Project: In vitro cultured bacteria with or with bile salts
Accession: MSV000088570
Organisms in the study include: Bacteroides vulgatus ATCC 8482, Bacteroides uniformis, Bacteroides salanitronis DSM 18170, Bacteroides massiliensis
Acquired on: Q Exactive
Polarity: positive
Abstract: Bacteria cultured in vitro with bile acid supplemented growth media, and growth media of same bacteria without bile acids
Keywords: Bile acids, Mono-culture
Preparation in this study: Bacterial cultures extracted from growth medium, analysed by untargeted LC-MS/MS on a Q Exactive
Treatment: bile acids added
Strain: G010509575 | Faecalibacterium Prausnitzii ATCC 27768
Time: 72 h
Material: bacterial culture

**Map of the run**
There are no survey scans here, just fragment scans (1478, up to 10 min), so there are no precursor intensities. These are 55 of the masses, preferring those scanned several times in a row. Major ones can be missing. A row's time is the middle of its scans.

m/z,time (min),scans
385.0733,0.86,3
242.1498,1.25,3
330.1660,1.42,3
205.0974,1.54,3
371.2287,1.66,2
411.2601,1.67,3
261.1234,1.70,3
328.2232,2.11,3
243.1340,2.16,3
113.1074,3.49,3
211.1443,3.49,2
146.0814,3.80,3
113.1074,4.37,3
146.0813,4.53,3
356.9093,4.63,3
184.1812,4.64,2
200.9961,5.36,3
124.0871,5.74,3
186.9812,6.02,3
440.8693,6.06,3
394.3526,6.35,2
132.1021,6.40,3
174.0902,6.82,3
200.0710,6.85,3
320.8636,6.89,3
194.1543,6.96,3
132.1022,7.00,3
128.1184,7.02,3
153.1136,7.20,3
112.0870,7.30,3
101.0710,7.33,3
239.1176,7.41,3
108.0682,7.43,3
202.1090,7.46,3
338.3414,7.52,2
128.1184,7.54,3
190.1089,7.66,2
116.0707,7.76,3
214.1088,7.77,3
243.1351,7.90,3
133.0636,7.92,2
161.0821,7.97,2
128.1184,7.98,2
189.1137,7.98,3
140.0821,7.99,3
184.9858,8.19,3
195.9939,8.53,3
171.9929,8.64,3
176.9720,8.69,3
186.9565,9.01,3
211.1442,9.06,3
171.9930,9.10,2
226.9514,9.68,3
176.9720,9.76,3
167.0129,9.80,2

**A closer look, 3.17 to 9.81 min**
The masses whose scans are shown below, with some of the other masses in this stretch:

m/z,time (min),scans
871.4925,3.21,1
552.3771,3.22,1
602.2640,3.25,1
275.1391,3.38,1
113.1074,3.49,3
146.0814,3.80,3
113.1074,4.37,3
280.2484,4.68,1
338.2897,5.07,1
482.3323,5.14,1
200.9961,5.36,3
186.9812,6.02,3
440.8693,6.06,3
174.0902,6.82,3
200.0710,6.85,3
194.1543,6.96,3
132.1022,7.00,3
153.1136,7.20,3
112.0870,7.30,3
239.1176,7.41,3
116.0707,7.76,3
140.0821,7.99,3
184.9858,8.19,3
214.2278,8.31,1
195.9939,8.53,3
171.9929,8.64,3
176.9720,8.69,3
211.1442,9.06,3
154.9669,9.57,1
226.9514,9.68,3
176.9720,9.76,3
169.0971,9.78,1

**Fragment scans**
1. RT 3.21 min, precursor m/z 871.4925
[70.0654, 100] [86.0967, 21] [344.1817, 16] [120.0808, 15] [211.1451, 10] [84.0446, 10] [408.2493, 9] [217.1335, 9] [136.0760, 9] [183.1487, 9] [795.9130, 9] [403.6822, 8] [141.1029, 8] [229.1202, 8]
By mass alone: 141.1029 C7H13N2O+, 136.0760 C8H10NO+, 120.0808 C8H10N+, 86.0967 C5H12N+, 84.0446 C4H6NO+, 70.0654 C4H8N+.

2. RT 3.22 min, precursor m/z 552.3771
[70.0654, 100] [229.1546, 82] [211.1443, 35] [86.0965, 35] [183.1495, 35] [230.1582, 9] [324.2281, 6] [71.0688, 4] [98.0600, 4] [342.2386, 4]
Ion C28H50N5O6+, likely [M+H]+ of C28H49N5O6; structure open. (p = 0.99).
Possible structures for C28H49N5O6 [M+H]+ (probability):
  0.22 CC(C)CC(N)C(=O)N1CCCC1C(=O)NC(CC(C)C)C(=O)N1CCCC1C(=O)NC(CC(C)C)C(=O)O
  0.14 CCC(C)C(N)C(=O)N1CCCC1C(=O)NC(C(=O)N1CCCC1C(=O)NC(C(=O)O)C(C)CC)C(C)CC (in silico)
  0.64 something else
Annotated peaks:
  m/z 70.0654 C4H8N+
  m/z 86.0965 C5H12N+
  m/z 98.0600 C5H8NO+
  m/z 183.1495 C10H19N2O+
  m/z 211.1443 C11H19N2O2+
  m/z 229.1546 C11H21N2O3+
  m/z 324.2281 C17H30N3O3+
  m/z 342.2386 C17H32N3O4+

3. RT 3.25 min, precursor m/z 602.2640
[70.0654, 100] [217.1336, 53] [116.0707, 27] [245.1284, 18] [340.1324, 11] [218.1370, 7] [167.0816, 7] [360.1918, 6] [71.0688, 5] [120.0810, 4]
Ion C29H40N5O7S+, likely [M+H]+ of C29H39N5O7S; structure open. (p = 0.99). Likely class: Polypeptides.
Possible structures for C29H39N5O7S [M+H]+ (probability):
  0.21 CSCCC(NC(=O)C1CCC(=O)N1)C(=O)N1CCCC1C(=O)NC(Cc1ccccc1)C(=O)N1CCCC1C(=O)O (in silico)
  0.79 something else
Annotated peaks:
  m/z 70.0654 C4H8N+
  m/z 116.0707 C5H10NO2+
  m/z 120.0810 C8H10N+
  m/z 167.0816 C8H11N2O2+
  m/z 217.1336 C13H17N2O+
  m/z 245.1284 C14H17N2O2+
  m/z 340.1324 C15H22N3O4S+

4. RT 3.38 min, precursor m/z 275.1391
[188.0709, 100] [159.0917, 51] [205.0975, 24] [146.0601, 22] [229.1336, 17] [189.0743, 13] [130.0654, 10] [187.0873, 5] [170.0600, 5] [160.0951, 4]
Ion C15H19N2O3+, likely [M+H]+ of C15H18N2O3; structure open. (p = 0.99). Likely class: Carboxylic acids and derivatives.
Possible structures for C15H18N2O3 [M+H]+ (probability):
  0.07 3-(1H-indol-3-yl)-2-(2-methylpropanamido)propanoic acid, CC(C)C(=O)NC(Cc1c[nH]c2ccccc12)C(=O)O
  0.05 C4:0 N-Acyl Tryptophan, CCCC(=O)NC(Cc1c[nH]c2ccccc12)C(=O)O (in silico)
  0.88 something else
Annotated peaks:
  m/z 130.0654 C9H8N+
  m/z 146.0601 C9H8NO+
  m/z 159.0917 C10H11N2+
  m/z 170.0600 C11H8NO+
  m/z 187.0873 C11H11N2O+ loss of C4H8O2
  m/z 188.0709 C11H10NO2+ loss of C4H9NO
  m/z 205.0975 C11H13N2O2+ loss of C4H6O
  m/z 229.1336 C14H17N2O+ loss of CH2O2

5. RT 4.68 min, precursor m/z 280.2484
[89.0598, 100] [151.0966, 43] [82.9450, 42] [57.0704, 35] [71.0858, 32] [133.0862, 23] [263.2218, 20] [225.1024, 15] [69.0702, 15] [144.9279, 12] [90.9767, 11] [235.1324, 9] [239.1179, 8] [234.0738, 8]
[M+NH4]+ of C14H30O4; best candidate, uncertain: 2-[2-(2-octoxyethoxy)ethoxy]ethanol, CCCCCCCCOCCOCCOCCO. (p = 0.54).
Possible structures for C14H30O4 [M+NH4]+ (probability):
  0.54 2-[2-(2-octoxyethoxy)ethoxy]ethanol, CCCCCCCCOCCOCCOCCO
  0.03 2-[2-[2-(2-ethylhexoxy)ethoxy]ethoxy]ethanol, CCCCC(CC)COCCOCCOCCO
  0.43 something else
Annotated peaks:
  m/z 57.0704 C4H9+
  m/z 69.0702 C5H9+
  m/z 71.0858 C5H11+
  m/z 151.0966 C6H15O4+
  m/z 263.2218 C14H31O4+ loss of NH3

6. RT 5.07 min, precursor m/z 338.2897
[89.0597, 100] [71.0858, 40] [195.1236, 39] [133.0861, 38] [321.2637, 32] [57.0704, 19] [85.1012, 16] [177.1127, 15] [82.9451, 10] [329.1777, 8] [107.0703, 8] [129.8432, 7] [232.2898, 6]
Ion C17H40NO5+, likely [M+NH4]+ of C17H36O5; structure open. (p = 0.98). Likely class: Organooxygen compounds.
Possible structures for C17H36O5 [M+NH4]+ (probability):
  0.29 2-[2-[2-(2-nonoxyethoxy)ethoxy]ethoxy]ethanol, CCCCCCCCCOCCOCCOCCOCCO
  0.18 2-[2-[2-[2-(7-methyloctoxy)ethoxy]ethoxy]ethoxy]ethanol, CC(C)CCCCCCOCCOCCOCCOCCO
  0.09 2-[2-[2-[2-(6-methyloctoxy)ethoxy]ethoxy]ethoxy]ethanol, CCC(C)CCCCCOCCOCCOCCOCCO
  0.44 something else
Annotated peaks:
  m/z 57.0704 C4H9+
  m/z 71.0858 C5H11+
  m/z 85.1012 C6H13+
  m/z 107.0703 C4H11O3+
  m/z 195.1236 C8H19O5+
  m/z 321.2637 C17H37O5+ loss of NH3

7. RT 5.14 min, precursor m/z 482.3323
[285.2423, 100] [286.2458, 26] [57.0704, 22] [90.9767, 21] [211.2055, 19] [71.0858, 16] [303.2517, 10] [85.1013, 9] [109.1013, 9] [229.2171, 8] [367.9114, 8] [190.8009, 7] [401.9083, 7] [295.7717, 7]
By mass alone: 109.1013 C8H13+, 85.1013 C6H13+, 71.0858 C5H11+, 57.0704 C4H9+.

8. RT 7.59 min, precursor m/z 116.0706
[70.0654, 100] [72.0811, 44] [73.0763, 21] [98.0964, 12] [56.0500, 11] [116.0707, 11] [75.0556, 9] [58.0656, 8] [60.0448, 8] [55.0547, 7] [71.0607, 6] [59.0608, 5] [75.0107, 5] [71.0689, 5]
Composition C5H10NO2+; not identified further. May be an in-source fragment. (p = 1.00).
Annotated peaks:
  m/z 55.0547 C4H7+ loss of CH3NO2
  m/z 56.0500 C3H6N+ loss of C2H4O2
  m/z 58.0656 C3H8N+ loss of C2H2O2
  m/z 60.0448 C2H6NO+ loss of C3H4O
  m/z 70.0654 C4H8N+ loss of CH2O2
  m/z 72.0811 C4H10N+ loss of CO2
  m/z 116.0707 C5H10NO2+ (precursor)

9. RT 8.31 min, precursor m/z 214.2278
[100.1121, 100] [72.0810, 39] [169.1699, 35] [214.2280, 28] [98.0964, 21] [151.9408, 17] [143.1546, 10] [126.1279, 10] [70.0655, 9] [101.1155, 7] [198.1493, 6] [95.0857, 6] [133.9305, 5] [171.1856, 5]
Ion C12H28N3+, likely [M+H]+ of C12H27N3; structure open. (p = 0.90).
Annotated peaks:
  m/z 70.0655 C4H8N+
  m/z 72.0810 C4H10N+
  m/z 95.0857 C7H11+
  m/z 98.0964 C6H12N+
  m/z 100.1121 C6H14N+
  m/z 126.1279 C8H16N+ loss of C4H12N2
  m/z 143.1546 C8H19N2+ loss of C4H9N
  m/z 169.1699 C10H21N2+ loss of C2H7N
  m/z 171.1856 C10H23N2+ loss of C2H5N
  m/z 214.2280 C12H28N3+ (precursor)

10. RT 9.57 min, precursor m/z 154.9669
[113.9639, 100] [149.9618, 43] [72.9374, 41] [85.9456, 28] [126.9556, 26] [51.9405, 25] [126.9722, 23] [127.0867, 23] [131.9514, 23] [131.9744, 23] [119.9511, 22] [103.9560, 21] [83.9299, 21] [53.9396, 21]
Reads as inorganic or metal-containing ion. (p = 0.80)

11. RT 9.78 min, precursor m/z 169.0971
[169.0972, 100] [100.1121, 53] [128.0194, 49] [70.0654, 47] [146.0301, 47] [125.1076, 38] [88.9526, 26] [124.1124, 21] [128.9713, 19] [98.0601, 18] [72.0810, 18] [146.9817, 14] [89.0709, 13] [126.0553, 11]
Ion C8H13N2O2+, likely [M+H]+ of C8H12N2O2; structure open.

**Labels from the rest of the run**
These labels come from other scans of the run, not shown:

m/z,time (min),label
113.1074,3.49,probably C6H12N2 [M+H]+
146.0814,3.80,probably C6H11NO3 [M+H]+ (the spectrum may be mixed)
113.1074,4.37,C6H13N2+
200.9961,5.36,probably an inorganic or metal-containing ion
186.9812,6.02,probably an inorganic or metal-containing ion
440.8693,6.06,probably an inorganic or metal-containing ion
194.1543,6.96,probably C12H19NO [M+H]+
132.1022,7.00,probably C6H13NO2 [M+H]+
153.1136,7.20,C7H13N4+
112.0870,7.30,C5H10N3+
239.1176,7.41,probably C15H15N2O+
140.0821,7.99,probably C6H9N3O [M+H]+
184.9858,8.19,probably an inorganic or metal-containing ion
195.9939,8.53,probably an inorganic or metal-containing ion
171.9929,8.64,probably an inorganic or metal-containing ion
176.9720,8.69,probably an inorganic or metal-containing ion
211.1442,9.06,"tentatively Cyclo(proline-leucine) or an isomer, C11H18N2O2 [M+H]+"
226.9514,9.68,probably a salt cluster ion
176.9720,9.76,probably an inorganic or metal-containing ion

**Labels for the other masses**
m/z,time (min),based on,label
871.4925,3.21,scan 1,unknown
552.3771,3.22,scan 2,probably C28H49N5O6 [M+H]+
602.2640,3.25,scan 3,probably C29H39N5O7S [M+H]+
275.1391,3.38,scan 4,probably C15H18N2O3 [M+H]+
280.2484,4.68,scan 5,"tentatively 2-[2-(2-octoxyethoxy)ethoxy]ethanol, C14H30O4 [M+NH4]+, usually a lab contaminant"
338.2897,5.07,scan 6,probably C17H36O5 [M+NH4]+
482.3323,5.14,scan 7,unknown
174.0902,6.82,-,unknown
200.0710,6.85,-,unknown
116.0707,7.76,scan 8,C5H10NO2+
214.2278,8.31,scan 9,probably C12H27N3 [M+H]+
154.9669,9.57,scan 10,probably an inorganic or metal-containing ion
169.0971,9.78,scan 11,probably C8H12N2O2 [M+H]+